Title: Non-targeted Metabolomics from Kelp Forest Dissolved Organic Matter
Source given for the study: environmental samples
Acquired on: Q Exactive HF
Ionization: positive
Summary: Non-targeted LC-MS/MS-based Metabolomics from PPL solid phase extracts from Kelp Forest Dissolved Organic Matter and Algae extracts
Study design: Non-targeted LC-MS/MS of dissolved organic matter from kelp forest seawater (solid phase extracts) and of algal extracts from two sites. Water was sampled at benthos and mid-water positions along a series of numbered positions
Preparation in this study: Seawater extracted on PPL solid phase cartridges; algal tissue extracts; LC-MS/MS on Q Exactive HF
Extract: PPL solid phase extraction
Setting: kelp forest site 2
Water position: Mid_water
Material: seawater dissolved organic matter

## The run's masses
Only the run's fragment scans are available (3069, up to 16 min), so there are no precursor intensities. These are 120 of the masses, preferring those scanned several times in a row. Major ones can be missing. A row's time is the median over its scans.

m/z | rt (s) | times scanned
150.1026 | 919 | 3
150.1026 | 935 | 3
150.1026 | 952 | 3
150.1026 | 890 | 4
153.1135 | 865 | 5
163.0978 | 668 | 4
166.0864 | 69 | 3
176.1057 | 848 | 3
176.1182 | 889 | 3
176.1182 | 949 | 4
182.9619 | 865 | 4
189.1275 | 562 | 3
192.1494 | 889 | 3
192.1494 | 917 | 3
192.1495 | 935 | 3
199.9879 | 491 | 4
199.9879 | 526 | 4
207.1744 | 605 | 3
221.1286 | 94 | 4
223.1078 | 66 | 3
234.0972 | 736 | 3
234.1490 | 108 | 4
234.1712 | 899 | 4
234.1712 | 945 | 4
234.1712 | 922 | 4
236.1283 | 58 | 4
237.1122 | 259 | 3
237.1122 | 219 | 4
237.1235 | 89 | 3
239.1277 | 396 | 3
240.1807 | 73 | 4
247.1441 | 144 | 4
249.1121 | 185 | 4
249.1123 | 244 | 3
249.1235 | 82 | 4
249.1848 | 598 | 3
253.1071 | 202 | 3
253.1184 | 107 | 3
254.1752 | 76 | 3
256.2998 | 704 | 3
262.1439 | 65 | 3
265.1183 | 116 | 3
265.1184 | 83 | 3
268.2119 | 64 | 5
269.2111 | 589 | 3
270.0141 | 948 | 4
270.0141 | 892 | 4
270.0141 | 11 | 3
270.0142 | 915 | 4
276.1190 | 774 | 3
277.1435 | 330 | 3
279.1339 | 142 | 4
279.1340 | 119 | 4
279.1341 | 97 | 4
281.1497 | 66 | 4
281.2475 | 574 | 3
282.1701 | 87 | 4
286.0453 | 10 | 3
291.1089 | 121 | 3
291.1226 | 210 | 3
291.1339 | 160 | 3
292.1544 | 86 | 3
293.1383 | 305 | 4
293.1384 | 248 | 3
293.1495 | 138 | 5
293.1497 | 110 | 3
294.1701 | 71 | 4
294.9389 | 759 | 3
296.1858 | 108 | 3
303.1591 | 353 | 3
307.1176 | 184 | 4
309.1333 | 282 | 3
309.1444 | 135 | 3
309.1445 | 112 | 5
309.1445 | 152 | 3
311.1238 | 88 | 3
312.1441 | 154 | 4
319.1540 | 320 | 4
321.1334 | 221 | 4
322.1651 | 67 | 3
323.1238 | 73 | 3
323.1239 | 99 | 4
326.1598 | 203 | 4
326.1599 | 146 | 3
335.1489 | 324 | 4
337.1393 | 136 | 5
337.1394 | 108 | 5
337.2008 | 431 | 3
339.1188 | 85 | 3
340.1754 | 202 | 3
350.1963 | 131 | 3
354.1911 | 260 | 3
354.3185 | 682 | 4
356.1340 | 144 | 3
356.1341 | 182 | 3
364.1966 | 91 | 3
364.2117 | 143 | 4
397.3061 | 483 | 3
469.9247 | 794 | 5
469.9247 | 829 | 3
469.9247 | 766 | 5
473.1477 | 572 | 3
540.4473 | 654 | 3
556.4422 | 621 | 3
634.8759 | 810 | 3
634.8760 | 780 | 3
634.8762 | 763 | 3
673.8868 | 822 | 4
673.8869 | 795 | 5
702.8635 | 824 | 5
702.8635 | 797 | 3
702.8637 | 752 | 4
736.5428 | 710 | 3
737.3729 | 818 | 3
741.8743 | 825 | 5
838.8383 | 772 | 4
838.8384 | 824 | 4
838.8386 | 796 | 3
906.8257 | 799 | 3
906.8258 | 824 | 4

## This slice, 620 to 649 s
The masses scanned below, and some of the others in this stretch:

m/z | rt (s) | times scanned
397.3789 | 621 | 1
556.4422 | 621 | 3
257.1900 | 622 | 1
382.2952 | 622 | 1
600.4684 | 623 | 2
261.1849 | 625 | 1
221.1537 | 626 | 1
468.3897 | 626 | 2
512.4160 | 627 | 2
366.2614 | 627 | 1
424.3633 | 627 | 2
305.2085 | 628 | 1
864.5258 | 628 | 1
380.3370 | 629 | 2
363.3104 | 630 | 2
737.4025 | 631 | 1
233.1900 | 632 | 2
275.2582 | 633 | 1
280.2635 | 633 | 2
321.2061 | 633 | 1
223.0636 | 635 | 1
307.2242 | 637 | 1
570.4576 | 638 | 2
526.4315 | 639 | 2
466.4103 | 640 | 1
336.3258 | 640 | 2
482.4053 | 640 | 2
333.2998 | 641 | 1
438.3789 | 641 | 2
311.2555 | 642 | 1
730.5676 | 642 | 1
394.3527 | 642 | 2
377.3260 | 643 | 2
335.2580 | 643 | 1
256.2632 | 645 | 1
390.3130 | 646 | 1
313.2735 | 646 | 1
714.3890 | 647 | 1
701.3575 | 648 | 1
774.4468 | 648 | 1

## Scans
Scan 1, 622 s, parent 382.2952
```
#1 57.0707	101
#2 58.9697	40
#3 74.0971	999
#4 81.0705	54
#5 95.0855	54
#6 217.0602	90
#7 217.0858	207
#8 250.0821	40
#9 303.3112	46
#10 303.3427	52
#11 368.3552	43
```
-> Tentative formulas, best first: C22H40NO4+ 0.77. The first would be C22H39NO4 as [M+H]+. Assuming C22H40NO4+: fragments: 95.0855 C7H11+, 81.0705 C6H9+, 74.0971 C4H12N+, 57.0707 C4H9+. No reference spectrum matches.

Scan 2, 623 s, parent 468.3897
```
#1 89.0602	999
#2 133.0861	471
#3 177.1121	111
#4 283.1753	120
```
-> Ion C24H54NO7+, likely [M+NH4]+ of C24H50O7; structure open. Confidence 0.83. Likely class: Organooxygen compounds.
Chance of each structure for C24H50O7 [M+NH4]+:
Hexaethylene glycol monododecyl ether, CCCCCCCCCCCCOCCOCCOCCOCCOCCOCCO: 38%
CCCCCCCCCCC(C)OCCOCCOCCOCCOCCOCCO (in silico): 5%
something else: 57%
Peak assignments:
m/z 283.1753 C12H27O7+ loss of C12H27N

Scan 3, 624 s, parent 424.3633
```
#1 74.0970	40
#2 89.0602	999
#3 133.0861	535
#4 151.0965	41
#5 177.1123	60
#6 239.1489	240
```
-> Likely Laureth-5, CCCCCCCCCCCCOCCOCCOCCOCCOCCO or a close isomer (C22H46O6, [M+NH4]+). Confidence 0.77.
Chance of each structure for C22H46O6 [M+NH4]+:
Laureth-5, CCCCCCCCCCCCOCCOCCOCCOCCOCCO: 49%
CCCCCCCCCCC(C)OCCOCCOCCOCCOCCO: 17%
CCCCCCCCCC(CC)OCCOCCOCCOCCOCCO: 9%
CCCCCCCC(CCCC)OCCOCCOCCOCCOCCO: 4%
something else: 21%
Peak assignments:
m/z 151.0965 C6H15O4+
m/z 239.1489 C10H23O6+ loss of C12H27N

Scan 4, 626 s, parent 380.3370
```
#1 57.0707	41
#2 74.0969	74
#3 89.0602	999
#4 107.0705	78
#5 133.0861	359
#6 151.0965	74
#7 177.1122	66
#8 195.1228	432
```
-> [M+NH4]+ of C20H42O5; a weak lead is 3,6,9,12-Tetraoxatetracosan-1-ol, CCCCCCCCCCCCOCCOCCOCCOCCO or something close to it. Confidence 0.69. Likely class: Organooxygen compounds.
Peak assignments:
m/z 57.0707 C4H9+
m/z 107.0705 C4H11O3+
m/z 151.0965 C6H15O4+
m/z 195.1228 C8H19O5+ loss of C12H27N

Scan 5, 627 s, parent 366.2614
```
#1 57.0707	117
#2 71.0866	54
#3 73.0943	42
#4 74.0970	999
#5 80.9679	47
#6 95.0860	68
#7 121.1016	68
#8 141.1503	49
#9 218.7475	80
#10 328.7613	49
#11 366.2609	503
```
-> Tentatively the lipid FA 17:0;O amide of glycine (C19H37NO4, [M+Na]+). This ion alone may not settle the call. Confidence 0.73.
Peak assignments:
m/z 57.0707 C4H9+
m/z 71.0866 C5H11+
m/z 74.0970 C4H12N+
m/z 95.0860 C7H11+
m/z 121.1016 C9H13+
m/z 366.2609 precursor

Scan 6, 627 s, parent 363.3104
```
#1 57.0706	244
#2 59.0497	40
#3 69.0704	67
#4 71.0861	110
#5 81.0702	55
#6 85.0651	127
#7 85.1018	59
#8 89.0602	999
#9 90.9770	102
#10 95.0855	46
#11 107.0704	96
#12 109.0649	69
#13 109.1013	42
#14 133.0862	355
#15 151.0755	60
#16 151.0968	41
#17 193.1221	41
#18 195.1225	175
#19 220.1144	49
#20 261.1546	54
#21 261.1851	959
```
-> Comes out with scan 4, and together they fit one molecule, C20H42O5, as [M+NH4]+ there and [M+H]+ here. [M+H]+ of C20H42O5; a weak lead is 3,6,9,12-Tetraoxatetracosan-1-ol, CCCCCCCCCCCCOCCOCCOCCOCCO or something close to it. Confidence 0.66. Likely class: Organooxygen compounds.
Chance of each structure for C20H42O5 [M+H]+:
3,6,9,12-Tetraoxatetracosan-1-ol, CCCCCCCCCCCCOCCOCCOCCOCCO: 27%
something else: 73%
Peak assignments:
m/z 57.0706 C4H9+
m/z 59.0497 C3H7O+
m/z 69.0704 C5H9+
m/z 71.0861 C5H11+
m/z 81.0702 C6H9+
m/z 85.0651 C5H9O+
m/z 85.1018 C6H13+
m/z 95.0855 C7H11+
m/z 107.0704 C4H11O3+
m/z 109.0649 C7H9O+
m/z 109.1013 C8H13+
m/z 151.0968 C6H15O4+
m/z 195.1225 C8H19O5+ loss of C12H24

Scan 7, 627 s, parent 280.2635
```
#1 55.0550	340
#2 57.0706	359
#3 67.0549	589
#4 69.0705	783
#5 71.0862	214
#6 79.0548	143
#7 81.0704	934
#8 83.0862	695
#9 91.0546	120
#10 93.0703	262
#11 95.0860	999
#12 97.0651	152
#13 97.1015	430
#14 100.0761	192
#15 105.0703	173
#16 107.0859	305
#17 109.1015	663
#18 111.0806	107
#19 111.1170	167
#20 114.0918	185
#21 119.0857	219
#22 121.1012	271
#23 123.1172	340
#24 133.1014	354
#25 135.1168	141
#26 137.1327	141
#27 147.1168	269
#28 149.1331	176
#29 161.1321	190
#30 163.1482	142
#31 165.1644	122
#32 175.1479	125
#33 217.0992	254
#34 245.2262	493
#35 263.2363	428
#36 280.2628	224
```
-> Tentatively the lipid FA 18:2 amide (C18H33NO, [M+H]+). Confidence 0.66.
Peak assignments:
m/z 55.0550 C4H7+
m/z 57.0706 C4H9+
m/z 67.0549 C5H7+
m/z 69.0705 C5H9+
m/z 71.0862 C5H11+
m/z 79.0548 C6H7+
m/z 81.0704 C6H9+ loss of C12H25NO
m/z 83.0862 C6H11+ loss of C12H23NO
m/z 91.0546 C7H7+
m/z 93.0703 C7H9+ loss of C11H25NO
m/z 95.0860 C7H11+ loss of C11H23NO
m/z 97.0651 C6H9O+ loss of C12H25N
m/z 97.1015 C7H13+ loss of C11H21NO
m/z 100.0761 C5H10NO+ loss of C13H24
m/z 105.0703 C8H9+
m/z 107.0859 C8H11+ loss of C10H23NO
m/z 109.1015 C8H13+ loss of C10H21NO
m/z 111.0806 C7H11O+ loss of C11H23N
m/z 111.1170 C8H15+ loss of C10H19NO
m/z 114.0918 C6H12NO+ loss of C12H22
m/z 119.0857 C9H11+
m/z 121.1012 C9H13+ loss of C9H21NO
m/z 123.1172 C9H15+ loss of C9H19NO
m/z 133.1014 C10H13+
m/z 135.1168 C10H15+ loss of C8H19NO
m/z 137.1327 C10H17+ loss of C8H17NO
m/z 147.1168 C11H15+
m/z 149.1331 C11H17+ loss of C7H17NO
m/z 163.1482 C12H19+ loss of C6H15NO
m/z 165.1644 C12H21+ loss of C6H13NO
m/z 245.2262 C18H29+ loss of H2O + NH3
m/z 280.2628 precursor

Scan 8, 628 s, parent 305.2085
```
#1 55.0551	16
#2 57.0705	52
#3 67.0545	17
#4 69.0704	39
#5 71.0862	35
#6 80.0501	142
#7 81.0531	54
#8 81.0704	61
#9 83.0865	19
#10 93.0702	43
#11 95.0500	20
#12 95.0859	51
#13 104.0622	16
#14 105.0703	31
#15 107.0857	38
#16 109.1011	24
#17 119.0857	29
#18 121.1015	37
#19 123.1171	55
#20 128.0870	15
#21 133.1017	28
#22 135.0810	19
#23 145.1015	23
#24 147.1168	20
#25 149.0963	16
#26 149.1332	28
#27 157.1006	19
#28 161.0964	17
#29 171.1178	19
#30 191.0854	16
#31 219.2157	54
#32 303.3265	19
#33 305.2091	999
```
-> Ion formula C17H30NaO3+; adduct and structure open. This ion alone may not settle the call. Confidence 0.95.
Peak assignments:
m/z 55.0551 C4H7+
m/z 57.0705 C4H9+
m/z 67.0545 C5H7+
m/z 69.0704 C5H9+
m/z 71.0862 C5H11+
m/z 81.0704 C6H9+
m/z 83.0865 C6H11+
m/z 93.0702 C7H9+
m/z 95.0500 C6H7O+
m/z 95.0859 C7H11+
m/z 104.0622 C8H8+•
m/z 105.0703 C8H9+
m/z 107.0857 C8H11+ loss of C9H19NaO3
m/z 109.1011 C8H13+ loss of C9H17NaO3
m/z 119.0857 C9H11+
m/z 121.1015 C9H13+ loss of C8H17NaO3
m/z 123.1171 C9H15+ loss of C8H15NaO3
m/z 133.1017 C10H13+
m/z 135.0810 C9H11O+
m/z 145.1015 C11H13+
m/z 147.1168 C11H15+
m/z 149.0963 C10H13O+
m/z 149.1332 C11H17+ loss of C6H13NaO3
m/z 157.1006 C12H13+
m/z 161.0964 C11H13O+
m/z 305.2091 precursor

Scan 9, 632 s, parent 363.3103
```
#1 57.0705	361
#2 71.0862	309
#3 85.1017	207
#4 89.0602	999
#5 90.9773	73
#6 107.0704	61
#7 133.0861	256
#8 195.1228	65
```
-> Appears at about the same time as scan 4, and the two masses fit one molecule, C20H42O5, as [M+NH4]+ there and [M+H]+ here. Likely 3,6,9,12-Tetraoxatetracosan-1-ol, CCCCCCCCCCCCOCCOCCOCCOCCO or a close isomer (C20H42O5, [M+H]+). Confidence 0.88.
Peak assignments:
m/z 57.0705 C4H9+
m/z 71.0862 C5H11+
m/z 85.1017 C6H13+
m/z 107.0704 C4H11O3+
m/z 195.1228 C8H19O5+ loss of C12H24

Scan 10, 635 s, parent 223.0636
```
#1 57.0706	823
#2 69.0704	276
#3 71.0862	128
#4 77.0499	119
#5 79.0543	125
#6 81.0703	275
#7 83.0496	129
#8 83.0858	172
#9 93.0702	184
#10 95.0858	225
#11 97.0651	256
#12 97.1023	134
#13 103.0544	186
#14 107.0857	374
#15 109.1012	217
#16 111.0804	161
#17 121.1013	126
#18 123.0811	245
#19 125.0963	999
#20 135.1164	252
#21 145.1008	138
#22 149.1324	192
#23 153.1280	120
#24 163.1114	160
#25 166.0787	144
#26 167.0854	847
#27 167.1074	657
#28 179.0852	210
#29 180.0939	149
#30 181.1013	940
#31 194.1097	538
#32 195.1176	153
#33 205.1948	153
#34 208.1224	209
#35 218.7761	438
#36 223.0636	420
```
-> Small ions: 125.0963 C8H13O+, 111.0804 C7H11O+, 107.0857 C8H11+, 103.0544 C8H7+, 97.0651 C6H9O+, 95.0858 C7H11+, 93.0702 C7H9+, 83.0858 C6H11+, 83.0496 C5H7O+, 81.0703 C6H9+, 79.0543 C6H7+, 71.0862 C5H11+, 69.0704 C5H9+. Formula: undetermined. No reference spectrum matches.

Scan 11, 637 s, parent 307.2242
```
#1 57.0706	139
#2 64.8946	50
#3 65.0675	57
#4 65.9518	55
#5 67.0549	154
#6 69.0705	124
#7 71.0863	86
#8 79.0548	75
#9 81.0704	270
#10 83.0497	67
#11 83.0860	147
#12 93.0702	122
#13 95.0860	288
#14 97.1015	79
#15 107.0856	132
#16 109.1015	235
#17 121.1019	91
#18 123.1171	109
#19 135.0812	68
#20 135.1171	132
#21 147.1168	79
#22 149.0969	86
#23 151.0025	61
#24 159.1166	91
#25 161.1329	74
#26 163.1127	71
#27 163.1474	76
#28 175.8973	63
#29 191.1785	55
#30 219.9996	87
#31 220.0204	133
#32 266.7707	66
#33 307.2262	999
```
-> Ion C17H32NaO3+, likely [M+Na]+ of C17H32O3; structure open. This ion alone may not settle the call. Confidence 0.77.
Peak assignments:
m/z 57.0706 C4H9+
m/z 67.0549 C5H7+
m/z 69.0705 C5H9+
m/z 71.0863 C5H11+
m/z 79.0548 C6H7+
m/z 81.0704 C6H9+
m/z 83.0497 C5H7O+
m/z 83.0860 C6H11+
m/z 93.0702 C7H9+
m/z 95.0860 C7H11+
m/z 97.1015 C7H13+
m/z 107.0856 C8H11+
m/z 109.1015 C8H13+ loss of C9H19NaO3
m/z 121.1019 C9H13+
m/z 123.1171 C9H15+ loss of C8H17NaO3
m/z 135.0812 C9H11O+
m/z 135.1171 C10H15+
m/z 147.1168 C11H15+
m/z 149.0969 C10H13O+
m/z 159.1166 C12H15+
m/z 161.1329 C12H17+
m/z 163.1127 C11H15O+
m/z 307.2262 precursor

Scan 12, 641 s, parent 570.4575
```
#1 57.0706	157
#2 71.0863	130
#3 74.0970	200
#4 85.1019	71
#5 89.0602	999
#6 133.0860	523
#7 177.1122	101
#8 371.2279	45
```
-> Best ion formula, uncertain: C29H64NO9+. Confidence 0.83. Likely class: Organooxygen compounds.
Chance of each structure for C29H60O9 [M+NH4]+:
CCCCCCCCCCCCCOCCOCCOCCOCCOCCOCCOCCOCCO: 19%
something else: 81%
Peak assignments:
m/z 57.0706 C4H9+
m/z 71.0863 C5H11+
m/z 85.1019 C6H13+
m/z 89.0602 C4H9O2+
m/z 133.0860 C6H13O3+
m/z 177.1122 C8H17O4+
m/z 371.2279 C16H35O9+ loss of C13H29N

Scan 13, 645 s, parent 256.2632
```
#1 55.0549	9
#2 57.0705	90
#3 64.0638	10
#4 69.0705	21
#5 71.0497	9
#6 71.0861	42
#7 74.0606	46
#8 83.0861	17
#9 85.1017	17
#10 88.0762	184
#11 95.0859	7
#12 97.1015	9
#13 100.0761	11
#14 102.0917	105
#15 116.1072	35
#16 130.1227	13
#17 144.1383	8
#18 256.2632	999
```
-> Palmitamide, C16H33NO, [M+H]+, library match (level 2). SMILES CCCCCCCCCCCCCCCC(N)=O In shorthand, FA 16:0 amide. Branching and double-bond position are not determined by this spectrum. Compound class: Lipids and lipid-like molecules / Fatty Acyls.
Peak assignments:
m/z 55.0549 C4H7+
m/z 57.0705 C4H9+ loss of C12H25NO
m/z 69.0705 C5H9+ loss of C11H25NO
m/z 71.0497 C4H7O+ loss of C12H27N
m/z 71.0861 C5H11+ loss of C11H23NO
m/z 74.0606 C3H8NO+ loss of C13H26
m/z 83.0861 C6H11+ loss of C10H23NO
m/z 85.1017 C6H13+ loss of C10H21NO
m/z 88.0762 C4H10NO+ loss of C12H24
m/z 95.0859 C7H11+
m/z 97.1015 C7H13+ loss of C9H21NO
m/z 100.0761 C5H10NO+ loss of C11H24
m/z 102.0917 C5H12NO+ loss of C11H22
m/z 116.1072 C6H14NO+ loss of C10H20
m/z 130.1227 C7H16NO+ loss of C9H18
m/z 144.1383 C8H18NO+ loss of C8H16
m/z 256.2632 precursor

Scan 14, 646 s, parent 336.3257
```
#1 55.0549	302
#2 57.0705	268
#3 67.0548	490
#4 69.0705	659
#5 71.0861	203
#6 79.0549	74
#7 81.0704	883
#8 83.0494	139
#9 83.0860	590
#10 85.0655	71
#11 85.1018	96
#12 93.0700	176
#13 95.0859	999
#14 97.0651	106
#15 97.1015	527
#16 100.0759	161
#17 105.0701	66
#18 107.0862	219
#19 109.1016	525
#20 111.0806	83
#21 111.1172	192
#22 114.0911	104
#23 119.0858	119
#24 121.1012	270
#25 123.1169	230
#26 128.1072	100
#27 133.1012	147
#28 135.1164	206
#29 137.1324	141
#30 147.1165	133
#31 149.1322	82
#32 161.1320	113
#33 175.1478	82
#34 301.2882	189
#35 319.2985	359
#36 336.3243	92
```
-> Tentatively the lipid FA 22:2 amide (C22H41NO, [M+H]+). Confidence 0.61.
Peak assignments:
m/z 55.0549 C4H7+
m/z 57.0705 C4H9+
m/z 67.0548 C5H7+
m/z 69.0705 C5H9+
m/z 71.0861 C5H11+
m/z 79.0549 C6H7+
m/z 81.0704 C6H9+
m/z 83.0494 C5H7O+
m/z 83.0860 C6H11+
m/z 85.0655 C5H9O+
m/z 85.1018 C6H13+
m/z 93.0700 C7H9+
m/z 95.0859 C7H11+
m/z 97.0651 C6H9O+
m/z 97.1015 C7H13+
m/z 100.0759 C5H10NO+
m/z 105.0701 C8H9+
m/z 107.0862 C8H11+
m/z 109.1016 C8H13+
m/z 111.0806 C7H11O+
m/z 111.1172 C8H15+
m/z 114.0911 C6H12NO+
m/z 119.0858 C9H11+
m/z 121.1012 C9H13+
m/z 123.1169 C9H15+
m/z 128.1072 C7H14NO+
m/z 133.1012 C10H13+
m/z 135.1164 C10H15+
m/z 137.1324 C10H17+ loss of C12H25NO
m/z 147.1165 C11H15+
m/z 149.1322 C11H17+ loss of C11H25NO
m/z 161.1320 C12H17+
m/z 175.1478 C13H19+
m/z 336.3243 precursor

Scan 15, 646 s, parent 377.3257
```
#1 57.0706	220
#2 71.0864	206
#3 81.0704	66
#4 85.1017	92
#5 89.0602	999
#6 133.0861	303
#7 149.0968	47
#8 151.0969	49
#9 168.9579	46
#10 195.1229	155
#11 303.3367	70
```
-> [M+H]+ of C21H44O5; a weak lead is 2-[2-[2-(2-tridecoxyethoxy)ethoxy]ethoxy]ethanol, CCCCCCCCCCCCCOCCOCCOCCOCCO or something close to it. Confidence 0.57.
Peak assignments:
m/z 57.0706 C4H9+
m/z 71.0864 C5H11+
m/z 81.0704 C6H9+
m/z 85.1017 C6H13+
m/z 149.0968 C10H13O+
m/z 151.0969 C6H15O4+
m/z 195.1229 C8H19O5+ loss of C13H26

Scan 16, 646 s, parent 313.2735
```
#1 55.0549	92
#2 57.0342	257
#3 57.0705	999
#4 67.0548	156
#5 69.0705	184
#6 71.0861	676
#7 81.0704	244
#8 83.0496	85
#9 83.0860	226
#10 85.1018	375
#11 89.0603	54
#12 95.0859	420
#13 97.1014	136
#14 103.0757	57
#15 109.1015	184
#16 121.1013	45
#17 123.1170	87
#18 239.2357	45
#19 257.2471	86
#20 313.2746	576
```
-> [M+H-H2O]+ of MG 16:0, C19H38O4. Confidence 0.92.
Peak assignments:
m/z 55.0549 C4H7+
m/z 57.0342 C3H5O+
m/z 57.0705 C4H9+
m/z 67.0548 C5H7+
m/z 69.0705 C5H9+
m/z 71.0861 C5H11+
m/z 81.0704 C6H9+
m/z 83.0496 C5H7O+
m/z 83.0860 C6H11+
m/z 85.1018 C6H13+
m/z 95.0859 C7H11+
m/z 97.1014 C7H13+
m/z 103.0757 C5H11O2+
m/z 109.1015 C8H13+
m/z 121.1013 C9H13+
m/z 123.1170 C9H15+ loss of C10H22O3
m/z 313.2746 precursor

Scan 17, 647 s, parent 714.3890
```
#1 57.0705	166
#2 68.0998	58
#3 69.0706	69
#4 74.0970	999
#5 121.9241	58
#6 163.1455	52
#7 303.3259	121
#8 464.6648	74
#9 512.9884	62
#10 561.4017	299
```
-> Small ions: 74.0970 C4H12N+, 57.0705 C4H9+. Formula: undetermined. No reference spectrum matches.

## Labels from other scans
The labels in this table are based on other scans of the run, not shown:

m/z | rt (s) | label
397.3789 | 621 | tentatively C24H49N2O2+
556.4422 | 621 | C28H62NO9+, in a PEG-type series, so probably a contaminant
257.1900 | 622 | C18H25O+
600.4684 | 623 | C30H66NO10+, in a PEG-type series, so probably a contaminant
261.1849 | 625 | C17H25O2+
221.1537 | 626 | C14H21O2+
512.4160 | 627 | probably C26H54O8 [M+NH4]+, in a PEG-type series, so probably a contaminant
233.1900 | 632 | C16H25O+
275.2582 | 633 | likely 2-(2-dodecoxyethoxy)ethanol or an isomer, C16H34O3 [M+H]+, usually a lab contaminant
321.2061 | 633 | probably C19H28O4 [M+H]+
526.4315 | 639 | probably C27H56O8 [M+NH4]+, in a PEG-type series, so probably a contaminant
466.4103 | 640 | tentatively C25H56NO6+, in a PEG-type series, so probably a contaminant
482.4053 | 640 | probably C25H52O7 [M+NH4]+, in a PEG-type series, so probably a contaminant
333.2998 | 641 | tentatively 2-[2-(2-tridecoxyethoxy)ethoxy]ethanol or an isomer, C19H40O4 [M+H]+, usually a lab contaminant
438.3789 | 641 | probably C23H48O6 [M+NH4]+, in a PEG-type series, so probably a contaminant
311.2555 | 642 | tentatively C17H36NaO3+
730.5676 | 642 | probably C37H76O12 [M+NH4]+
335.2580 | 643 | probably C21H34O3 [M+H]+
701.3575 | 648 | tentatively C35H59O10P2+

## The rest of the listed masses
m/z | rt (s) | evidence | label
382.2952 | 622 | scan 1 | no label
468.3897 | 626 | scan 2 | probably C24H50O7 [M+NH4]+, in a PEG-type series, so probably a contaminant
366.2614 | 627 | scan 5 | tentatively FA 17:0;O amide of glycine, C19H37NO4 [M+Na]+
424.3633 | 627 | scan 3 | likely Laureth-5 or an isomer, C22H46O6 [M+NH4]+, usually a lab contaminant
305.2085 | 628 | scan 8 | probably C17H30NaO3+
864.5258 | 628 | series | likely a PEG-type polymer or detergent, one of a series with steps of C2H4O
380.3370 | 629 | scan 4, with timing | probably [M+NH4]+ of the molecule that gives 363.3104 (likely 3,6,9,12-Tetraoxatetracosan-1-ol or an isomer), usually a lab contaminant
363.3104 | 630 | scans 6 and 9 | likely 3,6,9,12-Tetraoxatetracosan-1-ol or an isomer, C20H42O5 [M+H]+, usually a lab contaminant
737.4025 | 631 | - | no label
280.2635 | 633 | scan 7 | tentatively FA 18:2 amide, C18H33NO [M+H]+
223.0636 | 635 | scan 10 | no label
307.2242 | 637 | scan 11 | probably C17H32O3 [M+Na]+
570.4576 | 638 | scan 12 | tentatively C29H64NO9+, in a PEG-type series, so probably a contaminant
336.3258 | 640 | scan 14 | tentatively FA 22:2 amide, C22H41NO [M+H]+, usually a lab contaminant
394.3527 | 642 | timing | probably [M+NH4]+ of the molecule that gives 377.3260 (C21H44O5), usually a lab contaminant
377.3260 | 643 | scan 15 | tentatively 2-[2-[2-(2-tridecoxyethoxy)ethoxy]ethoxy]ethanol or an isomer, C21H44O5 [M+H]+, usually a lab contaminant
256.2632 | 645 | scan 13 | putatively Palmitamide or an isomer, C16H33NO [M+H]+, usually a lab contaminant
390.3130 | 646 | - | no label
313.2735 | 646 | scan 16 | MG 16:0, C19H38O4 [M+H-H2O]+
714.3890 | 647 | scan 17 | no label
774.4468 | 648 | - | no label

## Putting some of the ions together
- At 630 s, 2 masses probably come from one molecule, likely 3,6,9,12-Tetraoxatetracosan-1-ol or an isomer (C20H42O5), usually a lab contaminant: 363.3104 [M+H]+ and 380.3370 [M+NH4]+.
- At 643 s, 2 masses probably come from one molecule, tentatively 2-[2-[2-(2-tridecoxyethoxy)ethoxy]ethoxy]ethanol or an isomer (C21H44O5), usually a lab contaminant: 377.3260 [M+H]+ and 394.3527 [M+NH4]+.